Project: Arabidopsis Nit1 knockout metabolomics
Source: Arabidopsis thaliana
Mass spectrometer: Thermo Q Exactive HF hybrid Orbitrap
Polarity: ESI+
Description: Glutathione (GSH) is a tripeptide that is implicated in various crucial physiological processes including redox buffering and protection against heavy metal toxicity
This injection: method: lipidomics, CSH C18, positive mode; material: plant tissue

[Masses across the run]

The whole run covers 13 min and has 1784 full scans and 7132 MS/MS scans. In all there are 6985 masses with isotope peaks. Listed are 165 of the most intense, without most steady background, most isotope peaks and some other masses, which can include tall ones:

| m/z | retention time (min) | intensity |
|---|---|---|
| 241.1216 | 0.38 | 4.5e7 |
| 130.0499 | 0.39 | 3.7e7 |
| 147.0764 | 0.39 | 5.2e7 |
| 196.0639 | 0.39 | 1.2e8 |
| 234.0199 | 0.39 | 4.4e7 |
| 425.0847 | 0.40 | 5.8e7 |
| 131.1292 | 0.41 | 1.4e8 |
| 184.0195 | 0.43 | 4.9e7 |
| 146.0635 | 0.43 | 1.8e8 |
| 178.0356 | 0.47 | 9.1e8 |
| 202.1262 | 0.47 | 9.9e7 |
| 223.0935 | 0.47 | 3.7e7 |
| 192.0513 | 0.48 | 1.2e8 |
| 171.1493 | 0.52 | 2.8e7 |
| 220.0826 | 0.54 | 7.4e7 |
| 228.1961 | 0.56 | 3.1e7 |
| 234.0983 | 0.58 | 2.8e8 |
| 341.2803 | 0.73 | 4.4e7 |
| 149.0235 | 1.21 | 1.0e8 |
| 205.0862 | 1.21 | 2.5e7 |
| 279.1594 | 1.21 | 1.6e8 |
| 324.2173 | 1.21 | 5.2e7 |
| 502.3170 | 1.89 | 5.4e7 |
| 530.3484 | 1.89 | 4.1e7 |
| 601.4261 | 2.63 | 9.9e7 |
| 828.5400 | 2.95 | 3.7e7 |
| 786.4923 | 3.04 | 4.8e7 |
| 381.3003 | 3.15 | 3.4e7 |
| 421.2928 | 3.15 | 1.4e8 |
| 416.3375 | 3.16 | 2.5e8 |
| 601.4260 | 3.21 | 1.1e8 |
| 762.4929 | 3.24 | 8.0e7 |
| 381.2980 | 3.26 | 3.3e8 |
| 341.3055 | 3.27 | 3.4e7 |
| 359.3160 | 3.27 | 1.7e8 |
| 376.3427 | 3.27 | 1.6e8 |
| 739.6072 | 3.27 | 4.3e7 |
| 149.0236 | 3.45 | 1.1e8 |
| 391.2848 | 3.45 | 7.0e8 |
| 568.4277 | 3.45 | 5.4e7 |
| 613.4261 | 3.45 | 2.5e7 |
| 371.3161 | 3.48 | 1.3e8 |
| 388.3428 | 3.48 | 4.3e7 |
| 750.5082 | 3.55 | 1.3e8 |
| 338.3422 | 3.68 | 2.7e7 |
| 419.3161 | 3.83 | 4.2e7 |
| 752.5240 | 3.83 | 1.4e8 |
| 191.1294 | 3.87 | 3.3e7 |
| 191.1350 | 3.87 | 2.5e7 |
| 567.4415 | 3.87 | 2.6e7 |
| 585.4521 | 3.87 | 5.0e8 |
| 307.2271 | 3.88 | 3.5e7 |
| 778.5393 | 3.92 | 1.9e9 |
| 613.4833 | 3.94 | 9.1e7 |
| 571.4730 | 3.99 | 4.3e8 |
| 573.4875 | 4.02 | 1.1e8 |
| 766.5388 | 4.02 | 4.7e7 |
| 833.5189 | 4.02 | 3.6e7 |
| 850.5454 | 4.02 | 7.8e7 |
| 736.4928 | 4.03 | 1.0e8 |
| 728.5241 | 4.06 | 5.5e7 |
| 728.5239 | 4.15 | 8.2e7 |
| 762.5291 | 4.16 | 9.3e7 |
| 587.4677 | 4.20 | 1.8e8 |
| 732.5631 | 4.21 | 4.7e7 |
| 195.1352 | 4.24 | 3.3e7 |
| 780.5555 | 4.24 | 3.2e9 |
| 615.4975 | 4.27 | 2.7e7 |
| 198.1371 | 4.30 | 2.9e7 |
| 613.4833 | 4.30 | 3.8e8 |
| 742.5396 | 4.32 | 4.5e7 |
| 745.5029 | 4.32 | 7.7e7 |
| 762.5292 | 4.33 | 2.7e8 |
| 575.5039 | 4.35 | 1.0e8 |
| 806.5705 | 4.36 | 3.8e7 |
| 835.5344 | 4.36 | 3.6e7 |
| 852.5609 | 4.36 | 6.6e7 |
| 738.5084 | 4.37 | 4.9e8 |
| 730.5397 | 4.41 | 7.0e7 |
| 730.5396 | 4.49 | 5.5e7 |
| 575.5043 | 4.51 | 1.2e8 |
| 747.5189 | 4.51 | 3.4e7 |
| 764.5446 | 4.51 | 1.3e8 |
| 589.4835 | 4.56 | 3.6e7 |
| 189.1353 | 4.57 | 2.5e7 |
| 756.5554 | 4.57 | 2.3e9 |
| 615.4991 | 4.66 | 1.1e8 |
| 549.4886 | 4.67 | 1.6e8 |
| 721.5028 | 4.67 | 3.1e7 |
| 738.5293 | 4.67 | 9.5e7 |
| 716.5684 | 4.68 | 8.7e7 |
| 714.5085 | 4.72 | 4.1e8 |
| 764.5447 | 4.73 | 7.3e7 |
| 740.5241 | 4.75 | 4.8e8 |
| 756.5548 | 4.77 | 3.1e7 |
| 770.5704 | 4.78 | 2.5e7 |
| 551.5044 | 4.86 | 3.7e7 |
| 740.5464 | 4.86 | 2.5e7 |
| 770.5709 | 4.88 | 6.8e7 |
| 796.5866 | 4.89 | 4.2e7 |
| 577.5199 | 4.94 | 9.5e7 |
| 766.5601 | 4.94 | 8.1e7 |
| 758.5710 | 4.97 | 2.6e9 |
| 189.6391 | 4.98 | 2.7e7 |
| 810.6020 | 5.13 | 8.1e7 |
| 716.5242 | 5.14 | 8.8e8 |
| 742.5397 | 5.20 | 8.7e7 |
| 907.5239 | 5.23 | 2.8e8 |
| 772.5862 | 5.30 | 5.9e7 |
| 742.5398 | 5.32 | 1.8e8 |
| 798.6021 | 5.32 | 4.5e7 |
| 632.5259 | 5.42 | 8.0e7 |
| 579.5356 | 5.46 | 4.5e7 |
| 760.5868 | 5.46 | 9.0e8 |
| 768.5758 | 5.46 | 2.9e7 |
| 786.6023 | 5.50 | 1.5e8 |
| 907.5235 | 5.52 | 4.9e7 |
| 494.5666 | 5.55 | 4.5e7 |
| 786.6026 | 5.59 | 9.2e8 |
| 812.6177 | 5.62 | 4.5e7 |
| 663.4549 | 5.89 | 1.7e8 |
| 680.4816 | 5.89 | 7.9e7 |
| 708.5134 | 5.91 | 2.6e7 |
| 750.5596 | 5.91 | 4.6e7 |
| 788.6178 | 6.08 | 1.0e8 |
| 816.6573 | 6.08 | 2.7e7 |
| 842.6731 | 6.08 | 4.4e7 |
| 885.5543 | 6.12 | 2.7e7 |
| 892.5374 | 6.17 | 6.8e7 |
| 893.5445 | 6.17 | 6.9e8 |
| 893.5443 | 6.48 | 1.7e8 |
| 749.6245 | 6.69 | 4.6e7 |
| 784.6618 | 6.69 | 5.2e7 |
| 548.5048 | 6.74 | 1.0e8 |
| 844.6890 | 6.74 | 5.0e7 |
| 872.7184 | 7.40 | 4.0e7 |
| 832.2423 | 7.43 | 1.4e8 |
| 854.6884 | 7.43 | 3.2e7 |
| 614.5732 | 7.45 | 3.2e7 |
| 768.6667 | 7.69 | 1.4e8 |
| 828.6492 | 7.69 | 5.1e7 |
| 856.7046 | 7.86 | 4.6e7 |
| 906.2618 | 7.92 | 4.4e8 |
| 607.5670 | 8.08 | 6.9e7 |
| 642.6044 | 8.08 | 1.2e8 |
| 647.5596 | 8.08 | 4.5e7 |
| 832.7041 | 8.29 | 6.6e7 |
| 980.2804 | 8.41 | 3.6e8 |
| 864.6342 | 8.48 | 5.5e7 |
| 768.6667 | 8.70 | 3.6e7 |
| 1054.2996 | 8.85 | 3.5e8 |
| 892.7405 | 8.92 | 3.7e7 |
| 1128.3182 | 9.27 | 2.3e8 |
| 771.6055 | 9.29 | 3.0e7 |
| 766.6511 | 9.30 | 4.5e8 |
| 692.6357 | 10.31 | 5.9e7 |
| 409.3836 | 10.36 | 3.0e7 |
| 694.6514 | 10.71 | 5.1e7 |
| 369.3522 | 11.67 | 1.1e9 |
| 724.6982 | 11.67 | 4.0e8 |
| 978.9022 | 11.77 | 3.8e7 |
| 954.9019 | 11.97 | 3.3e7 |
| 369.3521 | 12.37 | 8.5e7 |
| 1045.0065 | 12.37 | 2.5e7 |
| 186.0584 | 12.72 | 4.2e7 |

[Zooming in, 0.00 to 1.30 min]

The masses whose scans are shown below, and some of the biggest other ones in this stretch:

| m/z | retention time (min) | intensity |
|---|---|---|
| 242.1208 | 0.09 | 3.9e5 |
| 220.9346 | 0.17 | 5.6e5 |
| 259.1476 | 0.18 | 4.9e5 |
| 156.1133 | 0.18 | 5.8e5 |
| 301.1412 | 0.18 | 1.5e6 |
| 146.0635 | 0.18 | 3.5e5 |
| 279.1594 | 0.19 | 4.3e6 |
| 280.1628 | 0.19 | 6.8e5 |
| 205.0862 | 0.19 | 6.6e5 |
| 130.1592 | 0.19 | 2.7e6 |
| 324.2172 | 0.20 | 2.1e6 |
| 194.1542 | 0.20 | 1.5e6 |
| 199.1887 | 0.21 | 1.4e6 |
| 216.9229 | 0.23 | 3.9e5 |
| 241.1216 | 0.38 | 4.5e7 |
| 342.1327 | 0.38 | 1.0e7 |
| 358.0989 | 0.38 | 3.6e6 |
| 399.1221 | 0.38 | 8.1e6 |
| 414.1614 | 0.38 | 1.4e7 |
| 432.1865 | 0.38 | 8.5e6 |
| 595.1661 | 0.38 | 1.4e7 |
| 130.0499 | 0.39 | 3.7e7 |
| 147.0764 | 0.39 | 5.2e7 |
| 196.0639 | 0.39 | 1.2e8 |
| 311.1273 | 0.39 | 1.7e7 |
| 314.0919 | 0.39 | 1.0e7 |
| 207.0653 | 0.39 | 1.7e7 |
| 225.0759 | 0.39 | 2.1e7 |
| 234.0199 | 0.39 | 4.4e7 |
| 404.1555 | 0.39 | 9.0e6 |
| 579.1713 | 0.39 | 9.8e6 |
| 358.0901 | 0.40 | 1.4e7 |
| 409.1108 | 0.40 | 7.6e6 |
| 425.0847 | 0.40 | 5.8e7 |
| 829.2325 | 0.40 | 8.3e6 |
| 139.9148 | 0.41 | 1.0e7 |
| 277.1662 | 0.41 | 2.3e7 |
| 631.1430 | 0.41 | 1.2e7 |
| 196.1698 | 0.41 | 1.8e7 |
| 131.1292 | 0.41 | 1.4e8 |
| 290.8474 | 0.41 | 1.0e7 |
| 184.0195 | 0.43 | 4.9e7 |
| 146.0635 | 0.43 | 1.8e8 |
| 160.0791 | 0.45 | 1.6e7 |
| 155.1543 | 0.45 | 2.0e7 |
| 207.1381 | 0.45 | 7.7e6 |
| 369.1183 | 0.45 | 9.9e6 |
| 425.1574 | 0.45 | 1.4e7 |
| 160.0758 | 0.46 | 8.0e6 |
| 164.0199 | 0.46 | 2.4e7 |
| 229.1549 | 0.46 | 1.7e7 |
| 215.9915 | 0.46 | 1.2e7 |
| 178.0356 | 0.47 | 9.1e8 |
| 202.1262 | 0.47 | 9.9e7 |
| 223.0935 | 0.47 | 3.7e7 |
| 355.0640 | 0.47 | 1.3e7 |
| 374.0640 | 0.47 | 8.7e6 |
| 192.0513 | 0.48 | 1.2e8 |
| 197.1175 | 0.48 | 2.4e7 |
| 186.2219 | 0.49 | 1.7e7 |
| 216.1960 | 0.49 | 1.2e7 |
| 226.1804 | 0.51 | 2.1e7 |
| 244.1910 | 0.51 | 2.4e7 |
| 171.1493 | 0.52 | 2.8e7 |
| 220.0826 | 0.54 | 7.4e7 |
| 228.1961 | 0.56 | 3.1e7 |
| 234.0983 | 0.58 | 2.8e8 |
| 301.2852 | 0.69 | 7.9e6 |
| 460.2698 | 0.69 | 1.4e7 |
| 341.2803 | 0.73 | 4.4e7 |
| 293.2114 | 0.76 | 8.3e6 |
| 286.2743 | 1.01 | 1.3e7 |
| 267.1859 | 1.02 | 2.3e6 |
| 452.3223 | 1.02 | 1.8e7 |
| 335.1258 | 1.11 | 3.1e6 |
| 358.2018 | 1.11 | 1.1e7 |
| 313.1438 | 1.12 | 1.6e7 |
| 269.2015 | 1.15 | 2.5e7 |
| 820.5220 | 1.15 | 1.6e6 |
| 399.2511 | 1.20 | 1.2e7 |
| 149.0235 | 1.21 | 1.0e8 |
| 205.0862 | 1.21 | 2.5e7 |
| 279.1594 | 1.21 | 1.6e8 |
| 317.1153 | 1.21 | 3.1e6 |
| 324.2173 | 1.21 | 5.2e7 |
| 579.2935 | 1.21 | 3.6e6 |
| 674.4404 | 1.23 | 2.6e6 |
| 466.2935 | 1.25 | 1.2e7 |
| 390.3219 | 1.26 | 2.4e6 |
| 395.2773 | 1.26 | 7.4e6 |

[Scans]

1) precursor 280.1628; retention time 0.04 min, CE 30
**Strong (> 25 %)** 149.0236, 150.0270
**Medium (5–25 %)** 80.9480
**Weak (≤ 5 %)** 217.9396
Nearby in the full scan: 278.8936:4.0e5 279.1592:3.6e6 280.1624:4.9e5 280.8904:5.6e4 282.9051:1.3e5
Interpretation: Composition C16H23O4+; not identified further. The selected precursor is its M+1 isotope peak.

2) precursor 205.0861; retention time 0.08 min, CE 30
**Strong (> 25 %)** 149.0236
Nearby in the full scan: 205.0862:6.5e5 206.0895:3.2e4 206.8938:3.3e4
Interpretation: Best ion formula, uncertain: C12H13O3+.
Annotated peaks: m/z 149.0236 C8H5O3+ (C4H8 lost)

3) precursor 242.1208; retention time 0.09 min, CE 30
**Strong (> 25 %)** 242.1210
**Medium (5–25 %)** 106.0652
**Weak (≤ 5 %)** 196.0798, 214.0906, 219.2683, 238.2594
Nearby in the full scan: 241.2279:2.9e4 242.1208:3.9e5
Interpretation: Best ion formula, uncertain: C12H20NO2S+. A better scan would help confirm this.
Annotated peaks: m/z 242.1210 precursor | m/z 214.0906 C10H16NO2S+ (C2H4 lost) | m/z 196.0798 C10H14NOS+ (C2H6O lost) | m/z 106.0652 C7H8N+

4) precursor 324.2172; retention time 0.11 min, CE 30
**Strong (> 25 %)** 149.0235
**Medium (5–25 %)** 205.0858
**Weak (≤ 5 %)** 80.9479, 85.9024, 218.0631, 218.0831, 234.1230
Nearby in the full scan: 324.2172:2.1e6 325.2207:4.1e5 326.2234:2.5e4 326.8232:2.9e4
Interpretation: C18H30NO4+; most likely C18H26O4 as [M+NH4]+. No structure assigned. Likely class: Benzene and substituted derivatives.
Candidates for C18H26O4 [M+NH4]+, with the chance of each: 12% 1-O-butyl 2-O-hexyl benzene-1,2-dicarboxylate, CCCCCCOC(=O)c1ccccc1C(=O)OCCCC | 88% none of these
Annotated peaks: m/z 149.0235 C8H5O3+

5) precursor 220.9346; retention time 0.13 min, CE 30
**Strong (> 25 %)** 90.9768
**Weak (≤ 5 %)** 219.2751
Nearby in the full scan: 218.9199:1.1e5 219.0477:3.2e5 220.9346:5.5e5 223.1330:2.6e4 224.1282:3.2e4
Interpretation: Reads as inorganic or metal-containing ion.

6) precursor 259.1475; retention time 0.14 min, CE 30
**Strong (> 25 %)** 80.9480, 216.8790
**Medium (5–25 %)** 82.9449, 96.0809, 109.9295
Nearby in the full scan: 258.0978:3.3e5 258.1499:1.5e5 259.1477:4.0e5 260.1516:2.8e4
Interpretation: Best ion formula, uncertain: C12H23N2O2S+. This ion alone may not settle the call.

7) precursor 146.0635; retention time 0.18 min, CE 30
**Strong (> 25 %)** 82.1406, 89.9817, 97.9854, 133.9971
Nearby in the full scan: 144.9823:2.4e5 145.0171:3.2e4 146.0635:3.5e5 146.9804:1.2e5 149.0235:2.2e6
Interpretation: Best ion formula, uncertain: C6H12NOS+. Much of the strong signal is not assigned to this ion.

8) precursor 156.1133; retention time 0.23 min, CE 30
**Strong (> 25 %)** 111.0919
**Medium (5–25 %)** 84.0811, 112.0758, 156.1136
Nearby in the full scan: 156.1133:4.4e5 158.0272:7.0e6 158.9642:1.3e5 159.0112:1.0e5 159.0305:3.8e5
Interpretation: C7H14N3O+; most likely C7H13N3O as [M+H]+. No structure assigned. Likely class: Carboxylic acids and derivatives.
Annotated peaks: m/z 156.1136 precursor | m/z 112.0758 C6H10NO+ (CH4N2 lost) | m/z 111.0919 C6H11N2+ (CH3NO lost) | m/z 84.0811 C5H10N+ (C2H4N2O lost)

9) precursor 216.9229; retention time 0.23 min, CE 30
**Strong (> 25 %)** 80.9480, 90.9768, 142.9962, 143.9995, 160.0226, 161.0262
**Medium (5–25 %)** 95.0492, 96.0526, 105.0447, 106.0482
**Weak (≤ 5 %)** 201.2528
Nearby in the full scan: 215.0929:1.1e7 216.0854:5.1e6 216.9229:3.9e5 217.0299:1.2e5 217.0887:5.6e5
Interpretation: Probably not a sample metabolite as such: salt cluster ion, C2O2ClF3Na3+. The spectrum may be mixed.

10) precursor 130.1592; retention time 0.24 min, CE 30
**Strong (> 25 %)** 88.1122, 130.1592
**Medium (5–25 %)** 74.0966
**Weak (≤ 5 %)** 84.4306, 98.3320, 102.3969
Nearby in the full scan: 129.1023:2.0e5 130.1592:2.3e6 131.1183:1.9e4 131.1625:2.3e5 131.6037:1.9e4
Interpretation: Composition C8H20N+; not identified further. Likely class: Organonitrogen compounds.
Annotated peaks: m/z 130.1592 precursor | m/z 88.1122 C5H14N+ (C3H6 lost) | m/z 74.0966 C4H12N+ (C4H8 lost)

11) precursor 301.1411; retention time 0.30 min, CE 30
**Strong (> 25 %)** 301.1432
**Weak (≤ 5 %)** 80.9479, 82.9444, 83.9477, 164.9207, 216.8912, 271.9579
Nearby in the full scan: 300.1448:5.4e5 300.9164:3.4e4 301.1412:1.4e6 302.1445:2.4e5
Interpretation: Composition C16H22NaO4+; not identified further. This ion alone may not settle the call.

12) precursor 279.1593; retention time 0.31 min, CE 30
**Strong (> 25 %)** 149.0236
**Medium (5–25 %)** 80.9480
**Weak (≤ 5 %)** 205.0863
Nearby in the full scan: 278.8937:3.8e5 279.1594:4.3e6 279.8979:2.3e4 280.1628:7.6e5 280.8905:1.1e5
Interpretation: Tentatively Dibutyl phthalate, CCCCOC(=O)c1ccccc1C(=O)OCCCC or a related isomer (C16H22O4, [M+H]+). Likely class: Benzene and substituted derivatives.
Candidates for C16H22O4 [M+H]+, with the chance of each: 47% Dibutyl phthalate, CCCCOC(=O)c1ccccc1C(=O)OCCCC | 3% Diisobutyl phthalate, CC(C)COC(=O)c1ccccc1C(=O)OCC(C)C | 50% none of these
Annotated peaks: m/z 149.0236 C8H5O3+

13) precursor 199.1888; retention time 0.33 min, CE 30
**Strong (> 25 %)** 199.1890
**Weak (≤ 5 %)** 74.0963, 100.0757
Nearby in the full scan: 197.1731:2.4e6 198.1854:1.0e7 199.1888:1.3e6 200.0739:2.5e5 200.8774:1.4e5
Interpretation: Best ion formula, uncertain: C12H24NO+. The selected precursor is its M+1 isotope peak.

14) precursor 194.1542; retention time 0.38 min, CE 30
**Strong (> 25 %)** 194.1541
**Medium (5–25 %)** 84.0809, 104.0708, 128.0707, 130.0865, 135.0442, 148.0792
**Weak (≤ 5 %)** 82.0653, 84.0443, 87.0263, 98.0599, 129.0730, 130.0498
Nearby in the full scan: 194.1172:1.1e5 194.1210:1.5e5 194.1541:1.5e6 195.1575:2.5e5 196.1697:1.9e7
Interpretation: Best ion formula, uncertain: C12H20NO+.

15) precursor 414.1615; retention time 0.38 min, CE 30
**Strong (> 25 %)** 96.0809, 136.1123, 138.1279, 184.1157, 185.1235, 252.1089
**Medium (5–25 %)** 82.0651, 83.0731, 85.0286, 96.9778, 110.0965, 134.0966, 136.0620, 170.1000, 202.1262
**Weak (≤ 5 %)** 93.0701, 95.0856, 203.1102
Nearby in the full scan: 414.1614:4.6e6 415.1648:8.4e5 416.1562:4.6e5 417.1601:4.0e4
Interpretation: C16H32NO7S2+; most likely C16H31NO7S2 as [M+H]+. No structure assigned. Likely class: Organooxygen compounds.
Candidates for C16H31NO7S2 [M+H]+, with the chance of each: 15% CS(=O)CCCCCCCCC(=NO)SC1OC(CO)C(O)C(O)C1O | 85% none of these
Annotated peaks: m/z 252.1089 C10H22NO2S2+ | m/z 202.1262 C10H20NOS+ | m/z 184.1157 C10H18NS+ | m/z 170.1000 C9H16NS+ | m/z 138.1279 C9H16N+ | m/z 136.1123 C9H14N+ | m/z 134.0966 C9H12N+ | m/z 110.0965 C7H12N+ | m/z 96.9778 CH5OS2+ | m/z 96.0809 C6H10N+ | m/z 85.0286 C4H5O2+ | m/z 82.0651 C5H8N+

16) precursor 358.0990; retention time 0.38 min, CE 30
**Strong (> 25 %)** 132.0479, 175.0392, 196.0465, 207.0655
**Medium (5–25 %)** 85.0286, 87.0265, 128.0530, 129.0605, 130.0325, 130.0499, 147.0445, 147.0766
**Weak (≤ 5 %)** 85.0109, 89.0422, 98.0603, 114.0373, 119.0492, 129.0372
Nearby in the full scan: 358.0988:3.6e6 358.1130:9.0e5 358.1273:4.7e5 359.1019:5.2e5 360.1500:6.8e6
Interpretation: Tentatively CS(=O)CCCCC(=NO)SC1OC(CO)C(O)C(O)C1O or a related isomer (C12H23NO7S2, [M+H]+). Likely class: Organooxygen compounds. A better scan would help confirm this.
Candidates for C12H23NO7S2 [M+H]+, with the chance of each: 37% CS(=O)CCCCC(=NO)SC1OC(CO)C(O)C(O)C1O | 63% none of these
Annotated peaks: m/z 207.0655 C11H11O4+ | m/z 196.0465 C6H14NO2S2+ | m/z 175.0392 C10H7O3+ | m/z 147.0445 C9H7O2+ | m/z 132.0479 C5H10NOS+ | m/z 130.0499 C5H8NO3+ | m/z 130.0325 C5H8NOS+ | m/z 129.0372 C6H9OS+ | m/z 128.0530 C6H10NS+ | m/z 119.0492 C8H7O+ | m/z 87.0265 C4H7S+ | m/z 85.0286 C4H5O2+

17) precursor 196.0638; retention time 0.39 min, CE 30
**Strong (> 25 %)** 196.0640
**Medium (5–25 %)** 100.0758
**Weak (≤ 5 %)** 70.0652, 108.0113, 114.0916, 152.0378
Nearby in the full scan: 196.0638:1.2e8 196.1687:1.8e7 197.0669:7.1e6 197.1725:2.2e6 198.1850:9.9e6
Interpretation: [M+H]+, C6H13NO4S, S(=O)(=O)(O)CCN1CCOCC1, MES [level 2]. Belongs to Organoheterocyclic compounds > Oxazinanes.
Annotated peaks: m/z 196.0640 precursor | m/z 152.0378 C4H10NO3S+ (C2H4O lost) | m/z 114.0916 C6H12NO+ (*CCN1CCOCC1) | m/z 108.0113 C2H6NO2S+ (C4H8O2 lost) | m/z 100.0758 C5H10NO+ methylene-morpholinium | m/z 70.0652 C4H8N+

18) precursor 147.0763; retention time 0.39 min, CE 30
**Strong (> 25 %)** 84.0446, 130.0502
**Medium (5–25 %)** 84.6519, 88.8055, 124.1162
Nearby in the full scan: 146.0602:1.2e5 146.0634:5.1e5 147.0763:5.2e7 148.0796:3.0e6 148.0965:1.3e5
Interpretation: Likely Glutamine, NC(=O)CCC(N)C(=O)O (C5H10N2O3, [M+H]+).
Candidates for C5H10N2O3 [M+H]+, with the chance of each: 89% Glutamine, NC(=O)CCC(N)C(=O)O | 11% none of these
Annotated peaks: m/z 130.0502 C5H8NO3+ (NH3 lost) | m/z 84.0446 C4H6NO+ (CH5NO2 lost)

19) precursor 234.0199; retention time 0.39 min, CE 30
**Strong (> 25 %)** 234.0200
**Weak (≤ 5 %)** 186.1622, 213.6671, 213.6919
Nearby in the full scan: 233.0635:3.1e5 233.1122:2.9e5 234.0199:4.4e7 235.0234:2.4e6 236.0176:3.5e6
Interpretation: Appears at about the same time as scan 17, and the two masses fit one molecule, C6H13NO4S, as [M+H]+ there and [M+K]+ here. That would make the ion C6H13KNO4S+.

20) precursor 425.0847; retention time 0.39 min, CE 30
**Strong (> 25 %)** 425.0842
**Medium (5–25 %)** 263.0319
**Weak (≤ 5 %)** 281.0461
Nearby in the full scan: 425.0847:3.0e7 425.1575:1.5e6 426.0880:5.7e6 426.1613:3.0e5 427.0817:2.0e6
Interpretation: C20H18NaO9+; most likely C20H18O9 as [M+Na]+. No structure assigned. A better scan would help confirm this.
Candidates for C20H18O9 [M+Na]+, with the chance of each: 26% Alizarin-2-glucopyranoside, O=C1c2ccccc2C(=O)c2c1ccc(OC1OC(CO)C(O)C(O)C1O)c2O | 3% O=C1c2cccc(O)c2C(=O)c2c(OC3OC(CO)C(O)C(O)C3O)cccc21 | 71% none of these
Annotated peaks: m/z 425.0842 precursor | m/z 263.0319 C14H8NaO4+

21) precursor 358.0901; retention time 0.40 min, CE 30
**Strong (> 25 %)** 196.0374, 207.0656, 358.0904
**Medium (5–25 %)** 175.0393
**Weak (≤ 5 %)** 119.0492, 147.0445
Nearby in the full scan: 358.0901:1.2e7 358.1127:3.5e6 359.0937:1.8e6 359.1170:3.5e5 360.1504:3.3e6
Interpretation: Reads as metal adduct ion.

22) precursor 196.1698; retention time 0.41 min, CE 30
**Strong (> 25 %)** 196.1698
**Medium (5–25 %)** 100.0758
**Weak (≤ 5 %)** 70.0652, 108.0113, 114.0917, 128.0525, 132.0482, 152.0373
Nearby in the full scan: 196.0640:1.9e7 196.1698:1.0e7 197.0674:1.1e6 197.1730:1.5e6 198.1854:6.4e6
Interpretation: Composition C12H22NO+; not identified further. A better scan would help confirm this. The spectrum may be mixed.
Annotated peaks: m/z 196.1698 precursor | m/z 114.0917 C6H12NO+ (C6H10 lost) | m/z 100.0758 C5H10NO+ (C7H12 lost) | m/z 70.0652 C4H8N+

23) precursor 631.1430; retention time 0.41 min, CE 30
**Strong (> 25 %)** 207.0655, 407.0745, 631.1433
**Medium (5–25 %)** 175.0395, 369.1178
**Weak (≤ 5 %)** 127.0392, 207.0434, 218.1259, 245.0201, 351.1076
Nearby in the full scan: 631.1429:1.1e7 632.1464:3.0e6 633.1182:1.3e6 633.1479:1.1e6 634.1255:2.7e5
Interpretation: Tentatively Disinapoyl Hexoside, COc1cc(C=CC(=O)OC2OC(CO)C(O)C(O)C2OC(=O)C=Cc2cc(OC)c(O)c(OC)c2)cc(OC)c1O or a related isomer (C28H32O14, [M+K]+). Likely class: Cinnamic acids and derivatives.
Annotated peaks: m/z 631.1433 precursor | m/z 407.0745 C17H20KO9+ | m/z 369.1178 C17H21O9+ | m/z 207.0655 C11H11O4+ | m/z 175.0395 C10H7O3+

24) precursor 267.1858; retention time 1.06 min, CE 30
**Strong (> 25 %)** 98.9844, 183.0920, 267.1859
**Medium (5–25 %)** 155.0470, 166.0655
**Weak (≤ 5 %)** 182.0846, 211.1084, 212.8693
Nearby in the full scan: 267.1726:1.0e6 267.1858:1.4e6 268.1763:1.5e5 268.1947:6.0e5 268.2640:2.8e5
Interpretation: C18H23N2+; most likely C18H22N2 as [M+H]+. No structure assigned.

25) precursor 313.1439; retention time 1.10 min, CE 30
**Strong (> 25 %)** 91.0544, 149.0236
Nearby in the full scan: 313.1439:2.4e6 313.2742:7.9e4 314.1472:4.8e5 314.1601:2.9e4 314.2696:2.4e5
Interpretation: [M+H]+ of C19H20O4: Benzyl butyl phthalate, CCCCOC(=O)c1ccccc1C(=O)OCc1ccccc1, or an isomer much like it. Likely class: Benzene and substituted derivatives.
Annotated peaks: m/z 149.0236 C8H5O3+ | m/z 91.0544 C7H7+

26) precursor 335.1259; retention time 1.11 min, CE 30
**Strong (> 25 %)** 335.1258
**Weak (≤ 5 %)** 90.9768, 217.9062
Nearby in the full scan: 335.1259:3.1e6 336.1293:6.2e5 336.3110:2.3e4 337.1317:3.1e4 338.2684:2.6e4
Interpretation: Appears at about the same time as scan 25, and together they fit one molecule, C19H20O4, as [M+H]+ there and [M+Na]+ here. That would make the ion C19H20NaO4+.

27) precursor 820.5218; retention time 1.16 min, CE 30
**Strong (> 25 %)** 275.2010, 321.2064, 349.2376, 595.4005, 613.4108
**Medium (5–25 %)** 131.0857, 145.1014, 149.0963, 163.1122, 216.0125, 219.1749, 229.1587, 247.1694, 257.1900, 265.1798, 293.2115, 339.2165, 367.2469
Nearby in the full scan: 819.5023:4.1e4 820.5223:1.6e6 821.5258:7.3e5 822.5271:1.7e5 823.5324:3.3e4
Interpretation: Tentatively arabidopside B, CCC=CCC1C(=O)C=CC1CCCCCCCC(=O)OCC(COC1OC(CO)C(O)C(O)C1O)OC(=O)CCCCCCCC1C=CC(=O)C1CC=CCC or a related isomer (C45H70O12, [M+NH4]+).
Annotated peaks: m/z 613.4108 C37H57O7+ | m/z 595.4005 C37H55O6+ | m/z 349.2376 C21H33O4+ | m/z 339.2165 C19H31O5+ | m/z 321.2064 C19H29O4+ | m/z 293.2115 C18H29O3+ | m/z 275.2010 C18H27O2+ | m/z 265.1798 C16H25O3+ | m/z 257.1900 C18H25O+ | m/z 247.1694 C16H23O2+ | m/z 229.1587 C16H21O+ | m/z 219.1749 C15H23O+ | m/z 163.1122 C11H15O+ | m/z 149.0963 C10H13O+ | m/z 145.1014 C11H13+ | m/z 131.0857 C10H11+

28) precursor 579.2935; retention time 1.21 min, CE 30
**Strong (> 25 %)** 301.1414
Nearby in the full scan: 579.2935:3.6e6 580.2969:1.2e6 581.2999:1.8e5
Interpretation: Composition C32H44NaO8+; not identified further. A better scan would help confirm this.
Annotated peaks: m/z 301.1414 C16H22NaO4+

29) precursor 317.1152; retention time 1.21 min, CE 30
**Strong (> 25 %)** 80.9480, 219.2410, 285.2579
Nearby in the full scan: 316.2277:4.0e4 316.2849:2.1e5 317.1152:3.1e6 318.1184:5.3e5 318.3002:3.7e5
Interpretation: Composition C16H22KO4+; not identified further. This ion alone may not settle the call.

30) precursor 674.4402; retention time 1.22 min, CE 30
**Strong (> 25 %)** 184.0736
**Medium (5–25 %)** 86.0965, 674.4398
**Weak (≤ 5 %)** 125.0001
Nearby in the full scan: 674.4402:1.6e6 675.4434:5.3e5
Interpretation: Best ion formula, uncertain: C35H65NO9P+. Likely class: Glycerophospholipids.
Annotated peaks: m/z 674.4398 precursor | m/z 184.0736 C5H15NO4P+ | m/z 125.0001 C2H6O4P+ | m/z 86.0965 C5H12N+

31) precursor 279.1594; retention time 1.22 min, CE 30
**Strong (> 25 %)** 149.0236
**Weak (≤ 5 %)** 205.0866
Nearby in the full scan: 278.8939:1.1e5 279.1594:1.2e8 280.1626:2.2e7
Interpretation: Elutes with scan 29, and together they fit one molecule, C16H22O4, as [M+K]+ there and [M+H]+ here. Tentatively Dibutyl phthalate, CCCCOC(=O)c1ccccc1C(=O)OCCCC or a related isomer (C16H22O4, [M+H]+). Likely class: Benzene and substituted derivatives.
Candidates for C16H22O4 [M+H]+, with the chance of each: 47% Dibutyl phthalate, CCCCOC(=O)c1ccccc1C(=O)OCCCC | 6% Diisobutyl phthalate, CC(C)COC(=O)c1ccccc1C(=O)OCC(C)C | 5% Octyl hydrogen phthalate, CCCCCCCCOC(=O)c1ccccc1C(=O)O | 42% none of these
Annotated peaks: m/z 149.0236 C8H5O3+

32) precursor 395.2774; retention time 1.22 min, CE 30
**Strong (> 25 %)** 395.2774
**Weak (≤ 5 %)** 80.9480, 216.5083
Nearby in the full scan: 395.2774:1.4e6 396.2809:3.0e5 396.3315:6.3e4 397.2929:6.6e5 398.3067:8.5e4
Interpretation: Composition C21H40NaO5+; not identified further. This ion alone may not settle the call.

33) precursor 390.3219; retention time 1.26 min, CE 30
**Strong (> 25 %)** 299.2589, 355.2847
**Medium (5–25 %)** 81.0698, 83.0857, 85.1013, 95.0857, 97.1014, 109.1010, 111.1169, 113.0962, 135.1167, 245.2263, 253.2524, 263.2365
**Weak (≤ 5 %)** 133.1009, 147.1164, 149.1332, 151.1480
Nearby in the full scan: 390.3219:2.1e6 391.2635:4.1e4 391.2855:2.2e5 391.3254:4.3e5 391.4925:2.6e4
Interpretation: A weak lead: MG 18:1;O, C21H40O5, [M+NH4]+.
Annotated peaks: m/z 355.2847 C21H39O4+ (H2O + NH3 lost) | m/z 299.2589 C18H35O3+ (C3H9NO2 lost) | m/z 263.2365 C18H31O+ | m/z 253.2524 C17H33O+ | m/z 245.2263 C18H29+ | m/z 135.1167 C10H15+ | m/z 113.0962 C7H13O+ | m/z 111.1169 C8H15+ | m/z 109.1010 C8H13+ | m/z 97.1014 C7H13+ | m/z 95.0857 C7H11+ | m/z 85.1013 C6H13+ | m/z 83.0857 C6H11+ | m/z 81.0698 C6H9+

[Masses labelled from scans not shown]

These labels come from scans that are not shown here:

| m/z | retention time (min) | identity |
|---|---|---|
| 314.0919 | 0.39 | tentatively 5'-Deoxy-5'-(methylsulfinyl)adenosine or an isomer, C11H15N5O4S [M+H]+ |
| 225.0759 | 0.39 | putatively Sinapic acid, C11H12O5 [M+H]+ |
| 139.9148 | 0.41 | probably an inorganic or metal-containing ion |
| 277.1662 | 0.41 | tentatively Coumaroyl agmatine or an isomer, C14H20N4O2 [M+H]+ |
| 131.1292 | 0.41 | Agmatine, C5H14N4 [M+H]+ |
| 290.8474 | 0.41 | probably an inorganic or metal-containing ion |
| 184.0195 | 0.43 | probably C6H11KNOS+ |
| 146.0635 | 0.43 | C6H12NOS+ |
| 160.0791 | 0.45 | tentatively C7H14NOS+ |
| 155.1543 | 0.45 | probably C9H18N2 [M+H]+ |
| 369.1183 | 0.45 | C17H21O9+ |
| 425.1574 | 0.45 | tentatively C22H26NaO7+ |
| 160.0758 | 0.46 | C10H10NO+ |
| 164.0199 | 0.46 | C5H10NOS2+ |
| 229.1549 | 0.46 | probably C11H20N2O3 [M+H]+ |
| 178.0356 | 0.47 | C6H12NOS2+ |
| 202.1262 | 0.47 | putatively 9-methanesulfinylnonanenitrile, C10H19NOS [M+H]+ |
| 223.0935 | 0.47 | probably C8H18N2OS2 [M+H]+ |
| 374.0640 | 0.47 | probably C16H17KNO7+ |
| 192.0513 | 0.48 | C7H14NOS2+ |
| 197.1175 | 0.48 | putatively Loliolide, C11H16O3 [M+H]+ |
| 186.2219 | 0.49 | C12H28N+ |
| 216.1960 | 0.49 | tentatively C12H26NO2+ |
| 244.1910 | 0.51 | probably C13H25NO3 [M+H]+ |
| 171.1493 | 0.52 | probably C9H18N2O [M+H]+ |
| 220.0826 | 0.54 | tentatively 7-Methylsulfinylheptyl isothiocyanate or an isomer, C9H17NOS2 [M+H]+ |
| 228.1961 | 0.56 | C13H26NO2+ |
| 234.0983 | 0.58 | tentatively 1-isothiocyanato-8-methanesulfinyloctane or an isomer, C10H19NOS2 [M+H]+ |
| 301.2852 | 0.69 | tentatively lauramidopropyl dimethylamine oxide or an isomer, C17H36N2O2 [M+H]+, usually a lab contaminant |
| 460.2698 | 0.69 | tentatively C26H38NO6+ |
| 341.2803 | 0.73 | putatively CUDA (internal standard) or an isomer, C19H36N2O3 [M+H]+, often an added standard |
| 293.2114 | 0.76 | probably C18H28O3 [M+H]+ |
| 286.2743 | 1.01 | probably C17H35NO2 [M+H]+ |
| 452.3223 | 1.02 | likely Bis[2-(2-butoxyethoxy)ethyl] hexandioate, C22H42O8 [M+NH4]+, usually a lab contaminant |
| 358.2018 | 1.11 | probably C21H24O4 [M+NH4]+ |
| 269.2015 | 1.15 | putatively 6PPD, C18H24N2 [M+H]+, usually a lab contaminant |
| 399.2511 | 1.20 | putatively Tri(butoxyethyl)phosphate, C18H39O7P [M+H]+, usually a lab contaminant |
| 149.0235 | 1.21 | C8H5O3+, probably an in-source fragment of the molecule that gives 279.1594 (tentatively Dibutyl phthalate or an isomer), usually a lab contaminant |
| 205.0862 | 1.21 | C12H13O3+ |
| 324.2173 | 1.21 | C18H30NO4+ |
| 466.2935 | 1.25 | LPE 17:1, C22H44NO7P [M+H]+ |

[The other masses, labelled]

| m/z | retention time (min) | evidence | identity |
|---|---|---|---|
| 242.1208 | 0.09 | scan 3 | tentatively C12H20NO2S+ |
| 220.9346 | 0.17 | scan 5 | probably an inorganic or metal-containing ion |
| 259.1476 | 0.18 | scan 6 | tentatively C12H23N2O2S+ |
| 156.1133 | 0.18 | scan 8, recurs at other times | probably C7H13N3O [M+H]+ (perhaps background, or a peak's tail) |
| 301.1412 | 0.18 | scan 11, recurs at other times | probably C16H22NaO4+ (perhaps background, or a peak's tail) |
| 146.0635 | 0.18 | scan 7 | tentatively C6H12NOS+ (the spectrum may be mixed) |
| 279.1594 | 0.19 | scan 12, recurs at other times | tentatively Dibutyl phthalate or an isomer, C16H22O4 [M+H]+, usually a lab contaminant (perhaps background, or a peak's tail) |
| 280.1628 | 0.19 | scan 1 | perhaps an isotope peak of C16H23O4+ |
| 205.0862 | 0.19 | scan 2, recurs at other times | tentatively C12H13O3+ (perhaps background, or a peak's tail) |
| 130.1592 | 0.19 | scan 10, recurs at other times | C8H20N+ (perhaps background, or a peak's tail) |
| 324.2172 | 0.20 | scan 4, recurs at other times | probably C18H26O4 [M+NH4]+ (perhaps background, or a peak's tail) |
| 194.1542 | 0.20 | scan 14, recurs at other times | tentatively C12H20NO+ (perhaps background, or a peak's tail) |
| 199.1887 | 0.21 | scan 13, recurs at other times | perhaps an isotope peak of C12H24NO+ (perhaps background, or a peak's tail) |
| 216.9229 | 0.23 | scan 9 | probably a salt cluster ion |
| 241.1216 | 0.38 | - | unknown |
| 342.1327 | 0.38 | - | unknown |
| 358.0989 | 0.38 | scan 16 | tentatively CS(=O)CCCCC(=NO)SC1OC(CO)C(O)C(O)C1O or an isomer, C12H23NO7S2 [M+H]+ |
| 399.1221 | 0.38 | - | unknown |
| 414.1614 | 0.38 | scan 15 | probably C16H31NO7S2 [M+H]+ |
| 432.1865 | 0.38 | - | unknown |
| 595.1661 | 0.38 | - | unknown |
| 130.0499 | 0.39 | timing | probably [M+H-NH3]+ of the molecule that gives 147.0764 (likely Glutamine) |
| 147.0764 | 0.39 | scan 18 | likely Glutamine, C5H10N2O3 [M+H]+ |
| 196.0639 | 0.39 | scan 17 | putatively MES, C6H13NO4S [M+H]+, usually a lab contaminant |
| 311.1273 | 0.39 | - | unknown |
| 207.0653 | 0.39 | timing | probably [M+H-H2O]+ of the molecule that gives 225.0759 (putatively Sinapic acid) |
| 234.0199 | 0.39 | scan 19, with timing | probably [M+K]+ of the molecule that gives 196.0639 (putatively MES), usually a lab contaminant |
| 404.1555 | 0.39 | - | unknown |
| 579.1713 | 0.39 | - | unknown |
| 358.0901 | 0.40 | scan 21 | probably a metal adduct ion |
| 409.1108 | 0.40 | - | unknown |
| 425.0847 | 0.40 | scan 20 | probably C20H18O9 [M+Na]+ |
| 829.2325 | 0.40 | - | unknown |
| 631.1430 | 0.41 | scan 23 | tentatively Disinapoyl Hexoside or an isomer, C28H32O14 [M+K]+ |
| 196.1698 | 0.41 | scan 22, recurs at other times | probably C12H22NO+ (the spectrum may be mixed) (perhaps background, or a peak's tail) |
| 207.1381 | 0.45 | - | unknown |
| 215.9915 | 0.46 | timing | probably [M+K]+ of the molecule that gives 178.0356 (C6H11NOS2) |
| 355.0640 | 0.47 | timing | probably [2M+H]+ of the molecule that gives 178.0356 (C6H11NOS2) |
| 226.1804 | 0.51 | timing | probably [M+H-H2O]+ of the molecule that gives 244.1910 (C13H25NO3) |
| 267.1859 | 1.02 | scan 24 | probably C18H22N2 [M+H]+ |
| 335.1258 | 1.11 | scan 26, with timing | probably [M+Na]+ of the molecule that gives 313.1438 (Benzyl butyl phthalate or an isomer), usually a lab contaminant |
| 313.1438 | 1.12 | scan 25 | Benzyl butyl phthalate or an isomer, C19H20O4 [M+H]+, usually a lab contaminant |
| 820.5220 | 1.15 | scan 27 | tentatively arabidopside B or an isomer, C45H70O12 [M+NH4]+ |
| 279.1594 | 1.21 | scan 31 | tentatively Dibutyl phthalate or an isomer, C16H22O4 [M+H]+, usually a lab contaminant |
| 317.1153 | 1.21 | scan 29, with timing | probably [M+K]+ of the molecule that gives 279.1594 (tentatively Dibutyl phthalate or an isomer), usually a lab contaminant |
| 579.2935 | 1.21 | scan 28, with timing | probably [2M+Na]+ of the molecule that gives 279.1594 (tentatively Dibutyl phthalate or an isomer), usually a lab contaminant |
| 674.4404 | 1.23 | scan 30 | tentatively C35H65NO9P+ |
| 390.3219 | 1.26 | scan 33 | tentatively MG 18:1;O, C21H40O5 [M+NH4]+ |
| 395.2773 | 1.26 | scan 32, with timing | probably [M+Na]+ of the molecule that gives 390.3219 (tentatively MG 18:1;O) |

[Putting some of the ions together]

- At 0.39 min, 2 masses probably come from one molecule, putatively MES (C6H13NO4S), usually a lab contaminant: 196.0639 [M+H]+ and 234.0199 [M+K]+.
- At 0.39 min, 2 masses probably come from one molecule, likely Glutamine (C5H10N2O3): 147.0764 [M+H]+ and 130.0499 [M+H-NH3]+.
- At 0.39 min, 2 masses probably come from one molecule, putatively Sinapic acid (C11H12O5): 225.0759 [M+H]+ and 207.0653 [M+H-H2O]+.
- At 0.47 min, 3 masses probably come from one molecule, C6H11NOS2: 178.0356 [M+H]+, 215.9915 [M+K]+ and 355.0640 [2M+H]+.
- At 0.51 min, 2 masses probably come from one molecule, C13H25NO3: 244.1910 [M+H]+ and 226.1804 [M+H-H2O]+.
- At 1.12 min, 2 masses probably come from one molecule, Benzyl butyl phthalate or an isomer (C19H20O4), usually a lab contaminant: 313.1438 [M+H]+ and 335.1258 [M+Na]+.
- At 1.21 min, 4 masses probably come from one molecule, tentatively Dibutyl phthalate or an isomer (C16H22O4), usually a lab contaminant: 279.1594 [M+H]+, 317.1153 [M+K]+, 579.2935 [2M+Na]+ and 149.0235 fragment.
- At 1.26 min, 2 masses probably come from one molecule, tentatively MG 18:1;O (C21H40O5): 390.3219 [M+NH4]+ and 395.2773 [M+Na]+.